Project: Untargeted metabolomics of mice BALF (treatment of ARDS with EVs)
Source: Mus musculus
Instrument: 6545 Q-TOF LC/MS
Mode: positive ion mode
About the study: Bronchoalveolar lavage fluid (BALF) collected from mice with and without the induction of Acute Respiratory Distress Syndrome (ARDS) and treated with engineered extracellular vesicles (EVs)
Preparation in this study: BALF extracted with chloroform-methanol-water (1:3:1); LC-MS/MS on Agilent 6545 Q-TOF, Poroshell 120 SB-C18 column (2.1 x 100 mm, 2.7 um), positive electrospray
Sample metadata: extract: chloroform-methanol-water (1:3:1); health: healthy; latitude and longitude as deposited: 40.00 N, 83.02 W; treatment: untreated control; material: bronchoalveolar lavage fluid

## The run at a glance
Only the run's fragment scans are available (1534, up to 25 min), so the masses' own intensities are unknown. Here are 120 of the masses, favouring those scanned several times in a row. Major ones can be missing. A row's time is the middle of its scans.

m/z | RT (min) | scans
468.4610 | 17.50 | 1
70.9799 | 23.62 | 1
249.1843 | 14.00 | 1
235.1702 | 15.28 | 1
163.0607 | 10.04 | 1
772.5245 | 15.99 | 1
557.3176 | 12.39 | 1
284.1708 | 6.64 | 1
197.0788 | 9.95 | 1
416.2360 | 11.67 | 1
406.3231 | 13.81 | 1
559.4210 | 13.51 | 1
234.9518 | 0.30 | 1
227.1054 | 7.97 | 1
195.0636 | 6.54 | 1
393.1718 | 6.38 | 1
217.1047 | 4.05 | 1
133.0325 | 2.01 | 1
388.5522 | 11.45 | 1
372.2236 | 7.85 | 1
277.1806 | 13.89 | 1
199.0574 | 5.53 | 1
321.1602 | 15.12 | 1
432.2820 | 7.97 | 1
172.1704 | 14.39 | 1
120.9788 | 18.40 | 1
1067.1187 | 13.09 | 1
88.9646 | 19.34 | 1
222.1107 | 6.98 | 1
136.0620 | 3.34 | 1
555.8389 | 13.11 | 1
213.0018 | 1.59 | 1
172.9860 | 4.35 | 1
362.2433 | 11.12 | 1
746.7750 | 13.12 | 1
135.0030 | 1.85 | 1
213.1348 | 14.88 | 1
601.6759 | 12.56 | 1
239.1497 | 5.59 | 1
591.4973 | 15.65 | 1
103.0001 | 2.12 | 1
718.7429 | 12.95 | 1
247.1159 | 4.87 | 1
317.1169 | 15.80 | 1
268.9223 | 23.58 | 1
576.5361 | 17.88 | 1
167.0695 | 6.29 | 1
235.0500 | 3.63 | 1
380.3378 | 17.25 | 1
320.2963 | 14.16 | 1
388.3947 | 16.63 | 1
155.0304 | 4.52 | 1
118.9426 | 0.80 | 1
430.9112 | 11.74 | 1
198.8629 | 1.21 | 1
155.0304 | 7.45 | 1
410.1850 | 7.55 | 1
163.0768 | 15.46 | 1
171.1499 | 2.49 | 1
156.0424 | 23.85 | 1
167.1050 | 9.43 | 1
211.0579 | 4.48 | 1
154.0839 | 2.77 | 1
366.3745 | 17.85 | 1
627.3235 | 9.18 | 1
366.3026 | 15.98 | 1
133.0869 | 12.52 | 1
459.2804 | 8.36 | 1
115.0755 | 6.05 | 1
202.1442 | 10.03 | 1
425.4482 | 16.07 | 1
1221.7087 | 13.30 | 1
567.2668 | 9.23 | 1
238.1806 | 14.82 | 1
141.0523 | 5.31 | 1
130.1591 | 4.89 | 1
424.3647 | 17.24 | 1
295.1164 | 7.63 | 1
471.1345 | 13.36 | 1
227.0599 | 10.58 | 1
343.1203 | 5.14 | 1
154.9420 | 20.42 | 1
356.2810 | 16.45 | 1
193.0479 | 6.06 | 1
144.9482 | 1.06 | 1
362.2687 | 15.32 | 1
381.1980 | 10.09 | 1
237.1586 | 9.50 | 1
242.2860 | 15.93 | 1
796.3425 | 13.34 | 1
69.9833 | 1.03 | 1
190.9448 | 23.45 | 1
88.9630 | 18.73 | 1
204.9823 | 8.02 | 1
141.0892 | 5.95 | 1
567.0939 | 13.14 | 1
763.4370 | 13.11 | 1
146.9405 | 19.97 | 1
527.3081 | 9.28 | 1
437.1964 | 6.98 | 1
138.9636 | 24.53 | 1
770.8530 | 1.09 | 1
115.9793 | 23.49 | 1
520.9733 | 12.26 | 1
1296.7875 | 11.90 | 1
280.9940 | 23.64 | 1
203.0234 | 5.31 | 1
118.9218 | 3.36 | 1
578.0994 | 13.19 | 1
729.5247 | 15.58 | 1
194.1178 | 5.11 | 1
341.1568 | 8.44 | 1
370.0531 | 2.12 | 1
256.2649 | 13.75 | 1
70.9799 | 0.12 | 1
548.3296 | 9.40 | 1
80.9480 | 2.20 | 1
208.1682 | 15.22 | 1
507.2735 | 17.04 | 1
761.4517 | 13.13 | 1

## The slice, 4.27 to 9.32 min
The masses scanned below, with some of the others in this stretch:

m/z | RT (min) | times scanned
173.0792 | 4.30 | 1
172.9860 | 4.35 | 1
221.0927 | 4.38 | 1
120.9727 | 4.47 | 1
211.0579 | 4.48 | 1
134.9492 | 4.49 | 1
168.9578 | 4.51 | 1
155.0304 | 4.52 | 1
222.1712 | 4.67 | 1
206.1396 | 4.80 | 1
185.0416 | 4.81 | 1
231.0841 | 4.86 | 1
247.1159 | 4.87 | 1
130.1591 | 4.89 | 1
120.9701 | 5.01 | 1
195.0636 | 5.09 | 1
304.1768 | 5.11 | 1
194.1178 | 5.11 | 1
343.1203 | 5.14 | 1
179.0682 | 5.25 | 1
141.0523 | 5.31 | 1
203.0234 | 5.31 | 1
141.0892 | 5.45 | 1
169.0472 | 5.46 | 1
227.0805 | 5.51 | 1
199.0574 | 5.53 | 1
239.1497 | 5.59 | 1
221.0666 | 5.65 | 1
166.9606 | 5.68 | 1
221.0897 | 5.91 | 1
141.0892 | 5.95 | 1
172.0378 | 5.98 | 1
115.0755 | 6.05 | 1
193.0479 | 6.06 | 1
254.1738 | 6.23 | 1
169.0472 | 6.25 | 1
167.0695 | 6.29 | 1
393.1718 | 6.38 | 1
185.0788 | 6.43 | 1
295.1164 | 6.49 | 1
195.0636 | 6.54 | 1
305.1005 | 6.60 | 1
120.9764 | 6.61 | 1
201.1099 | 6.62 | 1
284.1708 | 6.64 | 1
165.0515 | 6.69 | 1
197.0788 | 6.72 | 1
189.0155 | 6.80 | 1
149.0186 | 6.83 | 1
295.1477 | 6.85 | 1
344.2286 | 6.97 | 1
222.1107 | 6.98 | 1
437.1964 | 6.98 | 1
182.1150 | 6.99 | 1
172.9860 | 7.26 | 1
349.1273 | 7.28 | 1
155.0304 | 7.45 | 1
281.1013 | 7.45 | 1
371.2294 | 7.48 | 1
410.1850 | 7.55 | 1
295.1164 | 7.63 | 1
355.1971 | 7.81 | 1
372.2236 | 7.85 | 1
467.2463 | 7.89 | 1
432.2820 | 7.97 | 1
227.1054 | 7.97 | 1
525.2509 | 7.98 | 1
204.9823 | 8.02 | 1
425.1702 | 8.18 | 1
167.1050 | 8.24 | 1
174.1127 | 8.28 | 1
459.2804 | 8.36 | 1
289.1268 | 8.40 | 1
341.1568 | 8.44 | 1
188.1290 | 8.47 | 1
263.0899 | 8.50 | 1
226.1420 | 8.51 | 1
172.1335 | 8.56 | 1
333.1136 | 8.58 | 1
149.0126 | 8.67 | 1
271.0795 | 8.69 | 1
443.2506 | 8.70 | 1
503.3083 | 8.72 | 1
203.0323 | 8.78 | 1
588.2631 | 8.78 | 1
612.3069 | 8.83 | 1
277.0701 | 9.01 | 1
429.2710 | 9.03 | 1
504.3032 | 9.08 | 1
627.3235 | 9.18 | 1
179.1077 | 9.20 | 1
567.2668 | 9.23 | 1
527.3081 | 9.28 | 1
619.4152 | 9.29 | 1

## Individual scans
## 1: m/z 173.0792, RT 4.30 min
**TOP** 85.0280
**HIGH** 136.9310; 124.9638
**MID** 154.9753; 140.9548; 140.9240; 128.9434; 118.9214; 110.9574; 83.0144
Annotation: Formula: undetermined. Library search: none.

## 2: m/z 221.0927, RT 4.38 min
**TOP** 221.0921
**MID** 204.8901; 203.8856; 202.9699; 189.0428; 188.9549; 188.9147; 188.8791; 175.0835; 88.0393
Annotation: Ion formula probably C11H13N2O3+.

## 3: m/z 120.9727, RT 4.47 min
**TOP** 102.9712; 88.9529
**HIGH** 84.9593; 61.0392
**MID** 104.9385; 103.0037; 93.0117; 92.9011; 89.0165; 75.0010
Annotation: Likely inorganic or metal-containing ion. Confidence 0.80.

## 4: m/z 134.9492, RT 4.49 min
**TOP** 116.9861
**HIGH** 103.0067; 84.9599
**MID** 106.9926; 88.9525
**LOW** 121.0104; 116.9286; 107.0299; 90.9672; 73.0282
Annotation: Likely inorganic or metal-containing ion. Confidence 0.80.

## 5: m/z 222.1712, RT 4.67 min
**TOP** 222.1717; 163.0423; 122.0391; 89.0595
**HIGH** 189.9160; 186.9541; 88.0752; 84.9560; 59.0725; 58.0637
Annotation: Formula: undetermined. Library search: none.

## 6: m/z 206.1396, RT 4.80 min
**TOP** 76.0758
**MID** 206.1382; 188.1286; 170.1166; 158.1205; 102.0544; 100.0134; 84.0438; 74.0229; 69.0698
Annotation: Level 2: Dexpanthenol | C9H19NO4 | [M+H]+ | CC(C)(CO)C(O)C(=O)NCCCO. Class: Fatty Acyls.
Fragment ions: 69.0698 = C5H9+; 74.0229 = C2H4NO2+; 76.0758 = C3H10NO+; 84.0438 = C4H6NO+; 102.0544 = C4H8NO2+ from *C(=O)NCCCO; 188.1286 = C9H18NO3+ loss of H2O; 206.1382 = C9H20NO4+ precursor

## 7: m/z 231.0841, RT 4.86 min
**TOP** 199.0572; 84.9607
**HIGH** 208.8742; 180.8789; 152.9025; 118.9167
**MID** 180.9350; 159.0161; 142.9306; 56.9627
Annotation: Losses from the precursor: CH4O to 199.0572. Formula: undetermined. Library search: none.

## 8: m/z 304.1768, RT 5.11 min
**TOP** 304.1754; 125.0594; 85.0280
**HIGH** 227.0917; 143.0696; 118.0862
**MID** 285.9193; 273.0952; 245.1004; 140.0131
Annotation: acylcarnitine; CAR 7:1;O2; C14H25NO6; [M+H]+.
Fragment ions: 85.0280 = C4H5O2+; 118.0862 = C5H12NO2+; 125.0594 = C7H9O2+; 143.0696 = C7H11O3+; 227.0917 = C11H15O5+; 304.1754 = C14H26NO6+ precursor

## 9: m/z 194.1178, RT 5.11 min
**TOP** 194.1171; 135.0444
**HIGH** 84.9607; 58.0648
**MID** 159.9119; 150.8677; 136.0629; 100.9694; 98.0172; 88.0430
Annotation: Ion formula C11H16NO2+; adduct and structure open. Confidence 1.00.
Fragment ions: 58.0648 = C3H8N+; 135.0444 = C8H7O2+ loss of C3H9N; 194.1171 = C11H16NO2+ precursor
Structure candidates for C11H16NO2 [M]+, most likely first: (4-carboxyphenyl)methyl-trimethylazanium, C[N+](C)(C)Cc1ccc(C(=O)O)cc1 (0.52); (3-carboxyphenyl)methyl-trimethylazanium, C[N+](C)(C)Cc1cccc(C(=O)O)c1 (0.05); something else (0.43)

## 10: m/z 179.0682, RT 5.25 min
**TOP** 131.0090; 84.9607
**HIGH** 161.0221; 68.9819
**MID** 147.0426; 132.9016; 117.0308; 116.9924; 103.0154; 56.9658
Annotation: Losses from the precursor: CH4O to 147.0426. Formula: undetermined. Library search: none.

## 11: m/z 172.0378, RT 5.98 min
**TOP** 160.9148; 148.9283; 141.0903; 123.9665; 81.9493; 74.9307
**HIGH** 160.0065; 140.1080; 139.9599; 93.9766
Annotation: Likely inorganic or metal-containing ion. Confidence 0.65.

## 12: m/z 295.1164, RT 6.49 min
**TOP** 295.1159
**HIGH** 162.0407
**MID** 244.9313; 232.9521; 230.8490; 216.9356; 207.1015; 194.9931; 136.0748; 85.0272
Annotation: Formula: undetermined. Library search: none.

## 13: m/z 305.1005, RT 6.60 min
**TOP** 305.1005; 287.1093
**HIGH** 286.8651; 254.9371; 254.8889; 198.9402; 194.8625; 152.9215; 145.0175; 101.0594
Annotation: Formula: undetermined. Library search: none.

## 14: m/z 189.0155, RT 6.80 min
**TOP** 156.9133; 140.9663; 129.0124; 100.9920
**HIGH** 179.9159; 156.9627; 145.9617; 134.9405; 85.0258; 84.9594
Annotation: Likely inorganic or metal-containing ion. Confidence 0.65.

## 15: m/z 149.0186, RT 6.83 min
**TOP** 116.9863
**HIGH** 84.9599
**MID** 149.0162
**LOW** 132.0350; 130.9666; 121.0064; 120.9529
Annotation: Likely inorganic or metal-containing ion. Confidence 0.80.

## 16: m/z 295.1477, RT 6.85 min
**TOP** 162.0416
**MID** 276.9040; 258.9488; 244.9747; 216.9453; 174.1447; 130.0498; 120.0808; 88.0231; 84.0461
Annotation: Formula: undetermined. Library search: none.

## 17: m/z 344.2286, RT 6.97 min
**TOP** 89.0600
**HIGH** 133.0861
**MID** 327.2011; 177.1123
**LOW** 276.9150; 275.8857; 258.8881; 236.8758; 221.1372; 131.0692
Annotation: [M+NH4]+ of C14H30O8; best candidate, uncertain: heptaethylene glycol, OCCOCCOCCOCCOCCOCCOCCO. This ion alone may not settle the call. Confidence 0.51.
Fragment ions: 89.0600 = C4H9O2+; 133.0861 = C6H13O3+; 177.1123 = C8H17O4+; 327.2011 = C14H31O8+ loss of NH3

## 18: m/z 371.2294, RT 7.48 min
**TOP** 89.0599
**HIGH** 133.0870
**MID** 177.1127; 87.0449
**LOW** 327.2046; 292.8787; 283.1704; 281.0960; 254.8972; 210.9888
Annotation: Ion formula probably C16H35O9+. This ion alone may not settle the call. Confidence 0.75.
Fragment ions: 87.0449 = C4H7O2+; 89.0599 = C4H9O2+; 133.0870 = C6H13O3+; 177.1127 = C8H17O4+

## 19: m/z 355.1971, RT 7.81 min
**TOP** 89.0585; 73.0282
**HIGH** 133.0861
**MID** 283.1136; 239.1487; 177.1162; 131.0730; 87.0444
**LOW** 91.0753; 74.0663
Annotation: Ion formula C15H31O9+; adduct and structure open. This ion alone may not settle the call. Confidence 0.91.
Fragment ions: 73.0282 = C3H5O2+; 87.0444 = C4H7O2+; 91.0753 = C4H11O2+; 133.0861 = C6H13O3+; 239.1487 = C10H23O6+

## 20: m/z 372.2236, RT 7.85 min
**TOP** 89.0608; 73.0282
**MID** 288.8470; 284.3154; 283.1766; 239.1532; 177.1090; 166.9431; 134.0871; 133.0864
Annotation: [M+NH4]+ of C15H30O9; best candidate, uncertain: O=C(O)CCOCCOCCOCCOCCOCCOCCO. This scan alone may not settle the call. Confidence 0.65.
Fragment ions: 73.0282 = C3H5O2+; 89.0608 = C4H9O2+; 133.0864 = C6H13O3+; 283.1766 = C12H27O7+ loss of C3H7NO2
Structure candidates for C15H30O9 [M+NH4]+, most likely first: O=C(O)CCOCCOCCOCCOCCOCCOCCO (0.65); something else (0.35)

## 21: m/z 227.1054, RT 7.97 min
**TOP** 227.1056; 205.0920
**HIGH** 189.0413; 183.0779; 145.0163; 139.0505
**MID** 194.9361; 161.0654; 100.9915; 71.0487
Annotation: Formula: undetermined. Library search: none.

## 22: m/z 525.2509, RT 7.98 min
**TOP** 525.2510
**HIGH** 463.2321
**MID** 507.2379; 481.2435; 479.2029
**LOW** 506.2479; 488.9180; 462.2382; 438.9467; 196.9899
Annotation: Ion formula probably C30H37O8+.

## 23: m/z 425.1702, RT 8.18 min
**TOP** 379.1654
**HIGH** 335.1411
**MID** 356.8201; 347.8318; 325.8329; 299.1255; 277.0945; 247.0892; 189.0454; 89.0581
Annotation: Formula: undetermined. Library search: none.

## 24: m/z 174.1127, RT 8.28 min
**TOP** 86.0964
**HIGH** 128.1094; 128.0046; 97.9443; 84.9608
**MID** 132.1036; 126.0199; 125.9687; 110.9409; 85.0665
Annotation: C8H16NO3+; most likely C8H15NO3 as [M+H]+. No structure assigned. Much of the strong signal is not assigned to this ion.

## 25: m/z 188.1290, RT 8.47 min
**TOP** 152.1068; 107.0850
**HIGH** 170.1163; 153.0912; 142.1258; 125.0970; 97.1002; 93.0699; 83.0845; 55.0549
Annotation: C9H18NO3+; most likely C9H17NO3 as [M+H]+. No structure assigned. Confidence 0.94. Likely class: Fatty Acyls.
Fragment ions: 55.0549 = C4H7+; 93.0699 = C7H9+; 107.0850 = C8H11+; 125.0970 = C8H13O+ loss of CH5NO2; 152.1068 = C9H14NO+ loss of 2 H2O; 153.0912 = C9H13O2+ loss of H2O + NH3
Structure candidates for C9H17NO3 [M+H]+, most likely first: 9-amino-9-oxononanoic acid, NC(=O)CCCCCCCC(=O)O (0.52); 8-amino-7-oxononanoic acid, CC(N)C(=O)CCCCCC(=O)O (0.07); 8-amino-2-methyl-8-oxooctanoic acid, CC(CCCCCC(N)=O)C(=O)O (0.05); something else (0.36)

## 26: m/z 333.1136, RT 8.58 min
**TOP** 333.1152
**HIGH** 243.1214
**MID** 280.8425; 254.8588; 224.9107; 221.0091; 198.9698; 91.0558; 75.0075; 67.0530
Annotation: Formula: undetermined. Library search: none.

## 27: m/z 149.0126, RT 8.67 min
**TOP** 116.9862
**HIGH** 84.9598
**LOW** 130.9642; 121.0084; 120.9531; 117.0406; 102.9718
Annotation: Likely inorganic or metal-containing ion. Confidence 0.80.

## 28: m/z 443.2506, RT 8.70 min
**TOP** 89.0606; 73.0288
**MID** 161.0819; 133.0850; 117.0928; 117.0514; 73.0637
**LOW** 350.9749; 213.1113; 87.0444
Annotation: Ion formula C19H39O11+; adduct and structure open. This ion alone may not settle the call. Confidence 0.92.
Fragment ions: 73.0288 = C3H5O2+; 87.0444 = C4H7O2+; 89.0606 = C4H9O2+; 161.0819 = C7H13O4+

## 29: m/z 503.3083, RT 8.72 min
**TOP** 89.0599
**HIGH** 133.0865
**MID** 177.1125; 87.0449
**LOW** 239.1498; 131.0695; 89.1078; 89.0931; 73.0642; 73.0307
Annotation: undecaethylene glycol, C22H46O12, [M+H]+, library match (level 2). SMILES OCCOCCOCCOCCOCCOCCOCCOCCOCCOCCOCCO. Compound class: Organic oxygen compounds / Organooxygen compounds.
Fragment ions: 87.0449 = C4H7O2+; 89.0599 = C4H9O2+ from *CCOCCO; 133.0865 = C6H13O3+ from *CCOCCOCCO; 177.1125 = C8H17O4+ from *CCOCCOCCOCCO; 239.1498 = C10H23O6+ from *OCCOCCOCCOCCOCCO

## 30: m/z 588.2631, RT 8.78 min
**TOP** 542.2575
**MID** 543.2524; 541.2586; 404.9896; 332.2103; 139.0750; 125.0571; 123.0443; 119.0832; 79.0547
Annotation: Losses from the precursor: CH2O2 to 542.2575. Formula: undetermined. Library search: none.

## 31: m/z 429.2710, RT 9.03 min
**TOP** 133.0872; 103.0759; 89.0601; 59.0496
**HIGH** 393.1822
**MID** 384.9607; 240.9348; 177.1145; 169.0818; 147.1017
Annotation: Ion formula probably C19H41O10+. This ion alone may not settle the call. Confidence 0.75.
Fragment ions: 59.0496 = C3H7O+; 89.0601 = C4H9O2+; 103.0759 = C5H11O2+; 147.1017 = C7H15O3+

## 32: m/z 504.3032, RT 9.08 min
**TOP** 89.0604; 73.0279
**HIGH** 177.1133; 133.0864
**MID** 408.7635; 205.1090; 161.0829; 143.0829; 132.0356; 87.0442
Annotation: C21H46NO12+; most likely C21H42O12 as [M+NH4]+. No structure assigned. Confidence 0.91. Likely class: Carboxylic acids and derivatives.
Fragment ions: 73.0279 = C3H5O2+; 87.0442 = C4H7O2+; 89.0604 = C4H9O2+; 133.0864 = C6H13O3+; 161.0829 = C10H11NO+•; 177.1133 = C8H17O4+

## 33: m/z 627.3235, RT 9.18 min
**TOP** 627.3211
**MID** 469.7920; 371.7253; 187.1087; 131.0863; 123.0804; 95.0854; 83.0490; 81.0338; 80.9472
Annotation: Formula: undetermined. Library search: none.

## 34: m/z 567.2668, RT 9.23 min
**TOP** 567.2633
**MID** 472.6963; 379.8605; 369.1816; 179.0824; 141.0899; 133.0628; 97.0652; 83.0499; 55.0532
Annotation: Formula: undetermined. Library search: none.

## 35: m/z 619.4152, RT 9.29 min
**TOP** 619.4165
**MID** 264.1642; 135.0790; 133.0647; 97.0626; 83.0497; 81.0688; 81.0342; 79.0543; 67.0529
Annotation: Formula: undetermined. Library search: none.

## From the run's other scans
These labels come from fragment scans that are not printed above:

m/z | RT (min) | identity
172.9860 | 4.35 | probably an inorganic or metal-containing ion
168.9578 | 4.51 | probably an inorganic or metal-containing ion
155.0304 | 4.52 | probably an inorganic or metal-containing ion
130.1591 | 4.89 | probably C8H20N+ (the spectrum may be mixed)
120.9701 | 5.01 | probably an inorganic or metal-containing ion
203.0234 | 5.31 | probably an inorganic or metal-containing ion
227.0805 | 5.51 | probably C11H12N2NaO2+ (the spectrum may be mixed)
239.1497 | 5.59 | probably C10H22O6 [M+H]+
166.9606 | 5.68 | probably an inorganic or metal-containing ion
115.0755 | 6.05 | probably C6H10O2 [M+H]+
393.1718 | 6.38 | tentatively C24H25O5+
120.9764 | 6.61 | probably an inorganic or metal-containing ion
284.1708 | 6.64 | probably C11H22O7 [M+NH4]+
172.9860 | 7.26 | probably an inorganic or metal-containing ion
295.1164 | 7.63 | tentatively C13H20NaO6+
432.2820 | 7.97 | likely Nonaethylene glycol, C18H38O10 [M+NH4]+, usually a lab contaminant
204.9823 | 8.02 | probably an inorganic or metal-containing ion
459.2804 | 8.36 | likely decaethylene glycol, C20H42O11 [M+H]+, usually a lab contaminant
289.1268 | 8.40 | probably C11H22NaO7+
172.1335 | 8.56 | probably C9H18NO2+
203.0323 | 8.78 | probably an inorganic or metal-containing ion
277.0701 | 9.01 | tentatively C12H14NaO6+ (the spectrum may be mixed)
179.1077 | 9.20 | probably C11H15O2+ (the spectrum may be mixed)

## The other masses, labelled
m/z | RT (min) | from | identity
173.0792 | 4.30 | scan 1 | unknown
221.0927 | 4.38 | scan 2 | tentatively C11H13N2O3+
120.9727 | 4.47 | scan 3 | probably an inorganic or metal-containing ion
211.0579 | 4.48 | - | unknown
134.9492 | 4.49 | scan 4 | probably an inorganic or metal-containing ion
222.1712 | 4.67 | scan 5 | unknown
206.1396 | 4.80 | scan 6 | putatively Dexpanthenol, C9H19NO4 [M+H]+
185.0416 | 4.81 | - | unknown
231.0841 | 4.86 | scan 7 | unknown
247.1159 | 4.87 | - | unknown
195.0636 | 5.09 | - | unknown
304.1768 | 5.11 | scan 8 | CAR 7:1;O2, C14H25NO6 [M+H]+
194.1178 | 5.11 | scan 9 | C11H16NO2+
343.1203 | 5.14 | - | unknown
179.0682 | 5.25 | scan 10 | unknown
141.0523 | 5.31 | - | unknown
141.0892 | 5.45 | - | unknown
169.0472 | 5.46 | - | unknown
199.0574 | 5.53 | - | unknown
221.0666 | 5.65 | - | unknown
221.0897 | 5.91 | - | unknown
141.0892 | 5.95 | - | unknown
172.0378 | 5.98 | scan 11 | probably an inorganic or metal-containing ion
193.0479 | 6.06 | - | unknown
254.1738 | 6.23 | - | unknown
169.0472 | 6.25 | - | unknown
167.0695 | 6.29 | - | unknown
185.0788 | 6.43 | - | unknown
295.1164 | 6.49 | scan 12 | unknown
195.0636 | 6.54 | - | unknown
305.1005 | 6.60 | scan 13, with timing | probably [M+K]+ of the molecule that gives 284.1708 (C11H22O7)
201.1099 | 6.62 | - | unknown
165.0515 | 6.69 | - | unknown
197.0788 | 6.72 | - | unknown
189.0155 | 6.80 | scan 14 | probably an inorganic or metal-containing ion
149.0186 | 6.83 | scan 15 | probably an inorganic or metal-containing ion
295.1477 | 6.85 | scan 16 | unknown
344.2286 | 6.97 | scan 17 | tentatively heptaethylene glycol, C14H30O8 [M+NH4]+, usually a lab contaminant
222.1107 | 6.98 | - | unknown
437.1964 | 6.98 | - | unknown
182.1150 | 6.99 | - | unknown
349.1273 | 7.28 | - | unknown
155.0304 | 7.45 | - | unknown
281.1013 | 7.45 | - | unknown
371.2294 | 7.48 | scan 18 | tentatively C16H35O9+
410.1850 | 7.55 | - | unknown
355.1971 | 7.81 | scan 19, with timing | probably [M+H]+ of the molecule that gives 372.2236 (tentatively O=C(O)CCOCCOCCOCCOCCOCCOCCO), usually a lab contaminant
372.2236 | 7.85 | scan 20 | tentatively O=C(O)CCOCCOCCOCCOCCOCCOCCO, C15H30O9 [M+NH4]+, usually a lab contaminant
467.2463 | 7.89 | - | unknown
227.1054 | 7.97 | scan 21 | unknown
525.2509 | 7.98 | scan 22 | tentatively C30H37O8+
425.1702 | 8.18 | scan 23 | unknown
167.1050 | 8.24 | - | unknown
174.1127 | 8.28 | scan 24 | probably C8H15NO3 [M+H]+ (the spectrum may be mixed)
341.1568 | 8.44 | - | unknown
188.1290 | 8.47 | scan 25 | probably C9H17NO3 [M+H]+
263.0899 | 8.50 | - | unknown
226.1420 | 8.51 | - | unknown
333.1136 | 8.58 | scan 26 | unknown
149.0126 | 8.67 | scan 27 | probably an inorganic or metal-containing ion
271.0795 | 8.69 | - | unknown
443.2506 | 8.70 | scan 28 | probably C19H39O11+
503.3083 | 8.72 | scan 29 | putatively undecaethylene glycol, C22H46O12 [M+H]+, usually a lab contaminant
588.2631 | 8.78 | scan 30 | unknown
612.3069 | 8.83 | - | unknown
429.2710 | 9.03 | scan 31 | tentatively C19H41O10+
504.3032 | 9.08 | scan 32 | probably C21H42O12 [M+NH4]+
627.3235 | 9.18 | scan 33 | unknown
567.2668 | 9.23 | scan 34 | unknown
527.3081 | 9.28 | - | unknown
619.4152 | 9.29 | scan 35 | unknown

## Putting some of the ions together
- At 6.64 min, 2 masses probably come from one molecule, C11H22O7: 284.1708 [M+NH4]+ and 305.1005 [M+K]+.
- At 7.85 min, 2 masses probably come from one molecule, tentatively O=C(O)CCOCCOCCOCCOCCOCCOCCO (C15H30O9), usually a lab contaminant: 372.2236 [M+NH4]+ and 355.1971 [M+H]+.